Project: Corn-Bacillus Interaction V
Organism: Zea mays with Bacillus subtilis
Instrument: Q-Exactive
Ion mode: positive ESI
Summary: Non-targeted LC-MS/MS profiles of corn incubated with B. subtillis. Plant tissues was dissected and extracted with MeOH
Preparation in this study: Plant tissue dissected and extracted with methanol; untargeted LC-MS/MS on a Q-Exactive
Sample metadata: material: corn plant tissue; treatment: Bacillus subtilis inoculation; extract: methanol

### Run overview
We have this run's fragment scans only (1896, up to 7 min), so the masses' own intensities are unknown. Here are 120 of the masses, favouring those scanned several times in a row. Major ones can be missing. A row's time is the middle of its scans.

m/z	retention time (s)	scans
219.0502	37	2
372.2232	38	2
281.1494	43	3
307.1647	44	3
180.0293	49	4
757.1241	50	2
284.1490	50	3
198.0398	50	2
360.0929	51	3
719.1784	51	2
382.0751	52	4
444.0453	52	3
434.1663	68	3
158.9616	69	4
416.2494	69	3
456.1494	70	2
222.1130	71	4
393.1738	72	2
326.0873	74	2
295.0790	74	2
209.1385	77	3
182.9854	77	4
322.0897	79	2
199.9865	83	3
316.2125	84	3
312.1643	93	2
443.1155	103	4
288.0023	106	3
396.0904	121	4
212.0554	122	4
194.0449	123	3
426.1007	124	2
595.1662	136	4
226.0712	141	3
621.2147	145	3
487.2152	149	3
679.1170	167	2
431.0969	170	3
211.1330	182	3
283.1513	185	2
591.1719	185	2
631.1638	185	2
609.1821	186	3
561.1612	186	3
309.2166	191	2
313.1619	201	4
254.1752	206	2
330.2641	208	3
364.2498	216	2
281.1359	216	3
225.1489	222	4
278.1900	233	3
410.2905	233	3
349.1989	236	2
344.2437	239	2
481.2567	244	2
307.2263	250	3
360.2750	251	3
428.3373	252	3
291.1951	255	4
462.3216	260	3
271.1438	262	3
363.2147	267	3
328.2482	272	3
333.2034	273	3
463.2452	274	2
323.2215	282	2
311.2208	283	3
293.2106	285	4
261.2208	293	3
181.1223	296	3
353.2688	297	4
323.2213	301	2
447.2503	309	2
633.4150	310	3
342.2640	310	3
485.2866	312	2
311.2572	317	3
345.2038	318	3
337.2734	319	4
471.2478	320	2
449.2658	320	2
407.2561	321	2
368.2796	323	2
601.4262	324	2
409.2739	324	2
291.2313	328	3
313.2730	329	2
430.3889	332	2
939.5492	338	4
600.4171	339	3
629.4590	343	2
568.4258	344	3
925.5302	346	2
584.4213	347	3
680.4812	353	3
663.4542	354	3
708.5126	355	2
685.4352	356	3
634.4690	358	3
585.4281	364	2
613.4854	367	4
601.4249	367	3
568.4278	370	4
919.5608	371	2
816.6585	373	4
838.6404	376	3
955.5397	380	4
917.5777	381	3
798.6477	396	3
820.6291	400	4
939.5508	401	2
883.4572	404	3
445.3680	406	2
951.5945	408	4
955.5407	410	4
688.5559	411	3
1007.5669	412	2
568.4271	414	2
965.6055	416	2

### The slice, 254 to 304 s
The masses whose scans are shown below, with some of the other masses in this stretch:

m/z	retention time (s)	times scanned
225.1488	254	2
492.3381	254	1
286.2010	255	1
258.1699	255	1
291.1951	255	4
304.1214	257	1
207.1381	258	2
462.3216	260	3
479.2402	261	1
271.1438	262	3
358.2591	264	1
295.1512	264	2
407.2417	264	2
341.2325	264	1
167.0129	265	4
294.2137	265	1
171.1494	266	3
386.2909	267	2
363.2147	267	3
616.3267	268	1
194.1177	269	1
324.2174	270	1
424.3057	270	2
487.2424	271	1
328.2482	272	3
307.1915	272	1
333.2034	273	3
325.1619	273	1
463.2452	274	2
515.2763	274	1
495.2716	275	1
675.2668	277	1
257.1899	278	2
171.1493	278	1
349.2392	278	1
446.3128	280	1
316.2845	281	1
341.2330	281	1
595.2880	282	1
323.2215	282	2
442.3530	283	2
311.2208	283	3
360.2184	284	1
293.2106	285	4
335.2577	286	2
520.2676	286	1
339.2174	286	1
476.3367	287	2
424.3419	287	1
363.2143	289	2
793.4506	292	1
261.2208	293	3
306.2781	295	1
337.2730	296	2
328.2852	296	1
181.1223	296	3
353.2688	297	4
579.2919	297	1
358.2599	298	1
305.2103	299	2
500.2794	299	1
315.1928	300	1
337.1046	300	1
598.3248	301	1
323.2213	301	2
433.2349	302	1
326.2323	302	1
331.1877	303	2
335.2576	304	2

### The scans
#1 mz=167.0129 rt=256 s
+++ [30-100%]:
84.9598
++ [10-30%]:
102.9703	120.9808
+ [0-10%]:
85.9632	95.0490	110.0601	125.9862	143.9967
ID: Likely inorganic or metal-containing ion. Confidence 0.80.

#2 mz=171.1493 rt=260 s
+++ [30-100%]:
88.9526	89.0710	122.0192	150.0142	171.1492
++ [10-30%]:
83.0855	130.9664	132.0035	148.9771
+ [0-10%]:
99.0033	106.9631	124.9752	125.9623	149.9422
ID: Ion formula probably C9H19N2O+. This spectrum alone may not be enough to confirm it. Some main peaks are unassigned, so the spectrum may be mixed.

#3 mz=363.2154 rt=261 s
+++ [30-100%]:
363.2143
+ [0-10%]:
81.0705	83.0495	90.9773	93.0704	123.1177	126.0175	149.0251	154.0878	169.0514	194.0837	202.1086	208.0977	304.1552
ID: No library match. No formula scored well. By mass alone: 123.1177 C9H15+, 93.0704 C7H9+, 83.0495 C5H7O+, 81.0705 C6H9+.

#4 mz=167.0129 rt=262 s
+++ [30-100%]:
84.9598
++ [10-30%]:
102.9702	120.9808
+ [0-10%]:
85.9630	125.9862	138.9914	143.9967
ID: Likely inorganic or metal-containing ion. Confidence 0.80.

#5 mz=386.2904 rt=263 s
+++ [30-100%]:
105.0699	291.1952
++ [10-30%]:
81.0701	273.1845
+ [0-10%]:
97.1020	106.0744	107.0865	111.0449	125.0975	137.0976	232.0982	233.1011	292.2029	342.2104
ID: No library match. Candidate ion formulas, none certain: C21H40NO5+ 0.59. If C21H40NO5+: fragment formulas: 291.1952 C18H27O3+, 273.1845 C18H25O2+, 111.0449 C6H7O2+, 107.0865 C8H11+, 105.0699 C8H9+, 97.1020 C7H13+, 81.0701 C6H9+.

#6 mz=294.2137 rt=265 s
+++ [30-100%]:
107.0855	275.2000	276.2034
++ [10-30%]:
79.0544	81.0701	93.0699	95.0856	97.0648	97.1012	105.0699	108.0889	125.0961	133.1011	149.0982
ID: Composition C18H29O3+; not identified further. The selected precursor is its M+1 isotope peak. Confidence 0.97.

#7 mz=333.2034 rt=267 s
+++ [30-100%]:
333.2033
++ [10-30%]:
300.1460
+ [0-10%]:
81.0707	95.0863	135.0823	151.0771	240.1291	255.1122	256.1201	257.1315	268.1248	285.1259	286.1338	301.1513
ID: Ion formula probably C18H30NaO4+. A better scan would help confirm this.

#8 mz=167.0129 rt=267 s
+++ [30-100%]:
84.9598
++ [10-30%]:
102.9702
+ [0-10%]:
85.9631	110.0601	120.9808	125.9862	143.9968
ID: Likely calcium adduct ion: CaC5H7N2O2+. Confidence 0.89.

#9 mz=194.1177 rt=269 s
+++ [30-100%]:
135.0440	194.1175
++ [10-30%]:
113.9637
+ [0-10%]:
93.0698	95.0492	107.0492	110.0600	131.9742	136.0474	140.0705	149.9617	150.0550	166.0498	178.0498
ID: C11H16NO2+; most likely C11H15NO2 as [M+H]+. No structure assigned. Confidence 0.74.
Peaks: 107.0492 C7H7O+ loss of C4H9NO; 135.0440 C8H7O2+ loss of C3H9N; 150.0550 C8H8NO2+ loss of C3H8; 194.1175 C11H16NO2+ precursor

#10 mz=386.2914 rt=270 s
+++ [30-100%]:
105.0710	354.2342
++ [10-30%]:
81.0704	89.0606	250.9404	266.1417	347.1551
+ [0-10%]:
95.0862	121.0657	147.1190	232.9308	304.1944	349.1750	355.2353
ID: Ion formula probably C21H40NO5+. A better scan would help confirm this. Confidence 0.78.
Peaks: 81.0704 C6H9+; 95.0862 C7H11+; 105.0710 C8H9+; 121.0657 C8H9O+

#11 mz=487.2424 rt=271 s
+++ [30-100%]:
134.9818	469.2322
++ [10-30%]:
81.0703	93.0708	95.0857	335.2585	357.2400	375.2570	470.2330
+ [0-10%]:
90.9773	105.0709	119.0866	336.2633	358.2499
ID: Ion formula probably C22H41NaO8P+. Confidence 0.59.
Peaks: 81.0703 C6H9+; 93.0708 C7H9+; 95.0857 C7H11+; 105.0709 C8H9+; 119.0866 C9H11+; 134.9818 CH5NaO4P+; 335.2585 C21H35O3+; 469.2322 C22H39NaO7P+ loss of H2O

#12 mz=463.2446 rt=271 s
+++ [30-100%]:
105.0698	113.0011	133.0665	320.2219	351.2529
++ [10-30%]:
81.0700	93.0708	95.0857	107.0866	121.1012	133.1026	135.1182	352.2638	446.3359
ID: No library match. No formula scored well. By mass alone: 121.1012 C9H13+, 107.0866 C8H11+, 105.0698 C8H9+, 95.0857 C7H11+, 93.0708 C7H9+, 81.0700 C6H9+.

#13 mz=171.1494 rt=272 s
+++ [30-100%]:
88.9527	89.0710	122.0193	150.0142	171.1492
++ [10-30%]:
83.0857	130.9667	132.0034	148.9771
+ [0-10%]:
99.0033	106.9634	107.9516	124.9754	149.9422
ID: Ion formula probably C9H19N2O+. This spectrum alone may not be enough to confirm it.

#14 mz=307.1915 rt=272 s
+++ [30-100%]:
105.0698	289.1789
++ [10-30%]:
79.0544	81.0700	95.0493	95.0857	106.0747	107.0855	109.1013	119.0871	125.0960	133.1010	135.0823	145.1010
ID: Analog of 8-[3-oxo-2-[(E)-pent-2-enyl]cyclopenten-1-yl]octanoic acid (CCC=CCC1=C(CCCCCCCC(=O)O)CCC1=O); mass difference +13.9793, +O -H2. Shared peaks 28, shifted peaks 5. Likely C18H26O4, observed as [M+H]+. The scaffold is a hypothesis.
Peaks: 79.0544 C6H7+; 81.0700 C6H9+; 95.0493 C6H7O+; 95.0857 C7H11+; 105.0698 C8H9+; 107.0855 C8H11+; 109.1013 C8H13+; 133.1010 C10H13+; 145.1010 C11H13+; 289.1789 C18H25O3+ loss of H2O

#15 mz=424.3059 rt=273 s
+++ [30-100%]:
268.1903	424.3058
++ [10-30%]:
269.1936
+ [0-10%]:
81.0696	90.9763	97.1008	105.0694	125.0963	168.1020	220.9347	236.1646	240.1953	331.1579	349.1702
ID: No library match. Candidate ion formulas, none certain: C24H42NO5+ 0.69. If C24H42NO5+: fragment formulas: 268.1903 C15H26NO3+, 168.1020 C9H14NO2+.

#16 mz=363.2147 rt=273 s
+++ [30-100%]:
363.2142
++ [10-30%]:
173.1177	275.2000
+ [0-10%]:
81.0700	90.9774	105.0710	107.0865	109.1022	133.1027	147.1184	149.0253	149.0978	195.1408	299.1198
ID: C19H32NaO5+; most likely C19H32O5 as [M+Na]+. No structure assigned. A better scan would help confirm this. Confidence 0.78.
Peaks: 81.0700 C6H9+; 107.0865 C8H11+; 109.1022 C8H13+; 173.1177 C9H17O3+; 363.2142 C19H32NaO5+ precursor

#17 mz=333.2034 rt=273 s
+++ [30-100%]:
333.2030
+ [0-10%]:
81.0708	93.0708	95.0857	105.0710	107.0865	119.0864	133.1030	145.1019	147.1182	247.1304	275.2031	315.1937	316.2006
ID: C18H30NaO4+; most likely C18H30O4 as [M+Na]+. No structure assigned. Confidence 0.80.
Peaks: 81.0708 C6H9+; 93.0708 C7H9+; 95.0857 C7H11+; 105.0710 C8H9+; 107.0865 C8H11+; 119.0864 C9H11+; 145.1019 C11H13+; 247.1304 C13H20NaO3+ loss of C5H10O; 315.1937 C18H28NaO3+ loss of H2O; 316.2006 C18H29NaO3+•; 333.2030 C18H30NaO4+ precursor

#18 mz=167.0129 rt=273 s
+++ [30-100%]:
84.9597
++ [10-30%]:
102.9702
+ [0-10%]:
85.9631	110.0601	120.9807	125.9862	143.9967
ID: Likely inorganic or metal-containing ion. Confidence 0.80.

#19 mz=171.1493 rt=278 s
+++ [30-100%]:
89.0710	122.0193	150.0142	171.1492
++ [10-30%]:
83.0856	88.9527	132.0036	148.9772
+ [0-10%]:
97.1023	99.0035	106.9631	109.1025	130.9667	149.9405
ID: Ion formula probably C9H19N2O+. This spectrum alone may not be enough to confirm it.

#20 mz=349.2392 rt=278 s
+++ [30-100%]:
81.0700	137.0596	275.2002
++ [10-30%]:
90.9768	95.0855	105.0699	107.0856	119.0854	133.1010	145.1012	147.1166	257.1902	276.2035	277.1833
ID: Composition C21H33O4+; not identified further. Confidence 1.00.
Structure candidates for C21H34O5 [M+H-H2O]+, most likely first: CCC=CCC1C(=O)C=CC1CCCCCCCC(=O)OCC(O)CO: 0.38; not listed: 0.62
Peaks: 81.0700 C6H9+; 95.0855 C7H11+; 105.0699 C8H9+; 107.0856 C8H11+; 119.0854 C9H11+; 133.1010 C10H13+; 137.0596 C8H9O2+; 145.1012 C11H13+; 147.1166 C11H15+; 257.1902 C18H25O+ loss of C3H8O3; 275.2002 C18H27O2+ loss of C3H6O2

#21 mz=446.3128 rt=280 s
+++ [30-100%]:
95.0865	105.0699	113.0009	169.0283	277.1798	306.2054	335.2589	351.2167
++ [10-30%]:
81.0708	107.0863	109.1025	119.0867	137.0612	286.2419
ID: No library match. No formula scored well. By mass alone: 107.0863 C8H11+, 105.0699 C8H9+, 95.0865 C7H11+, 81.0708 C6H9+.

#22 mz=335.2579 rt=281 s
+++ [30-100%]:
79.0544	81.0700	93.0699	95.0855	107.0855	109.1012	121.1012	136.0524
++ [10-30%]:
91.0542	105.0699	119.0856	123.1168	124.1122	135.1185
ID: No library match. No formula scored well. By mass alone: 124.1122 C8H14N+, 123.1168 C9H15+, 121.1012 C9H13+, 119.0856 C9H11+, 109.1012 C8H13+, 107.0855 C8H11+, 105.0699 C8H9+, 95.0855 C7H11+, 93.0699 C7H9+, 91.0542 C7H7+, 81.0700 C6H9+, 79.0544 C6H7+. Commonly read as 91.0542 (benzyl or tropylium), though other structures fit.

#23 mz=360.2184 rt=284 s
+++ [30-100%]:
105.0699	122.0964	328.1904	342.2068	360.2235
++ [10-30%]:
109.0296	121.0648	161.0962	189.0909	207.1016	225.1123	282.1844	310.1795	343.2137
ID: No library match. No formula scored well. Precursor loses H2O to 342.2068. By mass alone: 122.0964 C8H12N+, 105.0699 C8H9+.

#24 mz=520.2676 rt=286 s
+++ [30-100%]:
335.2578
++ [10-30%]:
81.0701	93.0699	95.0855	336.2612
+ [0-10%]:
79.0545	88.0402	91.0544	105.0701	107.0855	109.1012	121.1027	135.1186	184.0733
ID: Composition C24H43NO9P+; not identified further. Confidence 0.98. Likely class: Glycerophospholipids.
Peaks: 79.0545 C6H7+; 81.0701 C6H9+; 88.0402 C3H6NO2+; 91.0544 C7H7+; 93.0699 C7H9+; 95.0855 C7H11+; 105.0701 C8H9+; 107.0855 C8H11+; 109.1012 C8H13+; 184.0733 C5H15NO4P+; 335.2578 C21H35O3+

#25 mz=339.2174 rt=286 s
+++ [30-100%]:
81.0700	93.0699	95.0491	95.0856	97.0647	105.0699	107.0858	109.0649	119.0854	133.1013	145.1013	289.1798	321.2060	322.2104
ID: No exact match. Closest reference: FA 18:3;O2 ([M+H-H2O]+ 293.2111), shifted by +46.0055 (+CH2O2). (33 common, 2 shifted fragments) That gives C19H31O5+. The link is tentative.
Peaks: 81.0700 C6H9+; 93.0699 C7H9+; 95.0491 C6H7O+; 95.0856 C7H11+; 97.0647 C6H9O+; 105.0699 C8H9+; 107.0858 C8H11+; 109.0649 C7H9O+; 119.0854 C9H11+; 133.1013 C10H13+; 145.1013 C11H13+; 321.2060 C19H29O4+ loss of H2O

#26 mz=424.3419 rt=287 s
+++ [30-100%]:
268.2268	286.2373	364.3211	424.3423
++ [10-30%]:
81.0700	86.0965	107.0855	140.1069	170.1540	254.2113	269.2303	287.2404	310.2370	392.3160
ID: Composition C25H46NO4+; not identified further. Confidence 0.95.
Peaks: 81.0700 C6H9+; 86.0965 C5H12N+; 107.0855 C8H11+; 140.1069 C8H14NO+; 170.1540 C10H20NO+; 254.2113 C15H28NO2+; 268.2268 C16H30NO2+; 286.2373 C16H32NO3+; 310.2370 C18H32NO3+; 364.3211 C23H42NO2+ loss of C2H4O2; 392.3160 C24H42NO3+ loss of CH4O; 424.3423 C25H46NO4+ precursor

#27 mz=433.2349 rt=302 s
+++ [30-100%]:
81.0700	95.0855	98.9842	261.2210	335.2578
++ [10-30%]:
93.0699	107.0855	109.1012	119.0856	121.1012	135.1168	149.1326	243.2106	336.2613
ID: C21H38O7P+; most likely C21H37O7P as [M+H]+. No structure assigned. Confidence 0.96. Likely class: Glycerophospholipids.
Peaks: 81.0700 C6H9+; 93.0699 C7H9+; 95.0855 C7H11+; 98.9842 H4O4P+; 107.0855 C8H11+; 109.1012 C8H13+; 119.0856 C9H11+; 121.1012 C9H13+; 135.1168 C10H15+; 149.1326 C11H17+; 243.2106 C18H27+; 261.2210 C18H29O+; 335.2578 C21H35O3+ loss of H3PO4

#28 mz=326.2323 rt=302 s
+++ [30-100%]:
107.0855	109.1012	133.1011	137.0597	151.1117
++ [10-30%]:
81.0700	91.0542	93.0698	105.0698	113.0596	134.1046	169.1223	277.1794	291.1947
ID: C18H32NO4+; most likely C18H28O4 as [M+NH4]+. No structure assigned. Confidence 0.95.
Peaks: 81.0700 C6H9+; 91.0542 C7H7+; 93.0698 C7H9+; 105.0698 C8H9+; 107.0855 C8H11+; 109.1012 C8H13+; 113.0596 C6H9O2+; 133.1011 C10H13+; 137.0597 C8H9O2+; 151.1117 C10H15O+; 169.1223 C10H17O2+; 277.1794 C17H25O3+; 291.1947 C18H27O3+ loss of H2O + NH3

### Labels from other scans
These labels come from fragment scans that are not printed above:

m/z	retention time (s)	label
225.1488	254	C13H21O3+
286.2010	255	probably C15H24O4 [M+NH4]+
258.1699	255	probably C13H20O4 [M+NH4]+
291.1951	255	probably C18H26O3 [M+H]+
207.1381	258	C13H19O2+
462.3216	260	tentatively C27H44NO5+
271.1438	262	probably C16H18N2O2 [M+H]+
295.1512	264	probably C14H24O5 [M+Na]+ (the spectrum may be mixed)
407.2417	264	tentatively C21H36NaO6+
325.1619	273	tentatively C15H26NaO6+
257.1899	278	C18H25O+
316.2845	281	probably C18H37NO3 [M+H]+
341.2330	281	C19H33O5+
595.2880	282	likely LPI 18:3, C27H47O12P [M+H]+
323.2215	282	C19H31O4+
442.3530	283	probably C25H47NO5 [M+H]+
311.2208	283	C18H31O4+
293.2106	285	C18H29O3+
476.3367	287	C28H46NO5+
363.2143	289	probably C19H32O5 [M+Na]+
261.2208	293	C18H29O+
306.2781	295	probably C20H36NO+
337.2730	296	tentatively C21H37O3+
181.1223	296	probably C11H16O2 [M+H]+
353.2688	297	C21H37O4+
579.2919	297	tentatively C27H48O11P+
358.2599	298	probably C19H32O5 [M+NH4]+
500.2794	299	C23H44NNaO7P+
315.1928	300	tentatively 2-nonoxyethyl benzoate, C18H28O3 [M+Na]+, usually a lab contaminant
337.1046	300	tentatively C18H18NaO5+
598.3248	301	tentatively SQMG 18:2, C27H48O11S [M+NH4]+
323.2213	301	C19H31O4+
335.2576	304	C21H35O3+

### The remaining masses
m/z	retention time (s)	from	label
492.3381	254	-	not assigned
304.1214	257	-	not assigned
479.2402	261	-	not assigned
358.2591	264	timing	probably [M+NH4]+ of the molecule that gives 363.2147 (C19H32O5)
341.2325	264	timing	probably [M+H]+ of the molecule that gives 363.2147 (C19H32O5)
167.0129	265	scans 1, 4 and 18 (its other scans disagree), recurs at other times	probably an inorganic or metal-containing ion (perhaps background, or a peak's tail)
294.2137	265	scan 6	perhaps an isotope peak of C18H29O3+
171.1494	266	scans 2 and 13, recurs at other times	tentatively C9H19N2O+ (the spectrum may be mixed) (perhaps background, or a peak's tail)
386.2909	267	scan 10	tentatively C21H40NO5+
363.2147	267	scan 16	probably C19H32O5 [M+Na]+
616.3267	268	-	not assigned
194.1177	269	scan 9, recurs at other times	probably C11H15NO2 [M+H]+ (perhaps background, or a peak's tail)
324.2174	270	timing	probably [M+NH4]+ of the molecule that gives 307.1915 (C18H26O4)
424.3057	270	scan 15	not assigned
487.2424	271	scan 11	tentatively C22H41NaO8P+
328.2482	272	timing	probably [M+NH4]+ of the molecule that gives 333.2034 (C18H30O4)
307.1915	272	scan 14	probably C18H26O4 [M+H]+
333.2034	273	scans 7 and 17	probably C18H30O4 [M+Na]+
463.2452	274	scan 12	not assigned
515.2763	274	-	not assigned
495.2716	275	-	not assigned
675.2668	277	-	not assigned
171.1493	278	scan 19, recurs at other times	tentatively C9H19N2O+ (perhaps background, or a peak's tail)
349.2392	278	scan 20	C21H33O4+
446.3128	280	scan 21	not assigned
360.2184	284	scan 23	not assigned
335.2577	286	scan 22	not assigned
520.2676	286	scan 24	C24H43NO9P+
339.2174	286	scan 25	C19H31O5+
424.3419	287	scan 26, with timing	probably [M+H-H2O]+ of the molecule that gives 442.3530 (C25H47NO5)
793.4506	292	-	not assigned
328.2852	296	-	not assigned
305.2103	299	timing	probably [M+H-2H2O]+ of the molecule that gives 358.2599 (C19H32O5)
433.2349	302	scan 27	probably C21H37O7P [M+H]+
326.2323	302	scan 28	probably C18H28O4 [M+NH4]+
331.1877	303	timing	probably [M+Na]+ of the molecule that gives 326.2323 (C18H28O4)

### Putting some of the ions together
- At 267 s, 3 masses probably come from one molecule, C19H32O5: 363.2147 [M+Na]+, 341.2325 [M+H]+ and 358.2591 [M+NH4]+.
- At 272 s, 2 masses probably come from one molecule, C18H26O4: 307.1915 [M+H]+ and 324.2174 [M+NH4]+.
- At 273 s, 2 masses probably come from one molecule, C18H30O4: 333.2034 [M+Na]+ and 328.2482 [M+NH4]+.
- At 283 s, 2 masses probably come from one molecule, C25H47NO5: 442.3530 [M+H]+ and 424.3419 [M+H-H2O]+.
- At 298 s, 2 masses probably come from one molecule, C19H32O5: 358.2599 [M+NH4]+ and 305.2103 [M+H-2H2O]+.
- At 302 s, 2 masses probably come from one molecule, C18H28O4: 326.2323 [M+NH4]+ and 331.1877 [M+Na]+.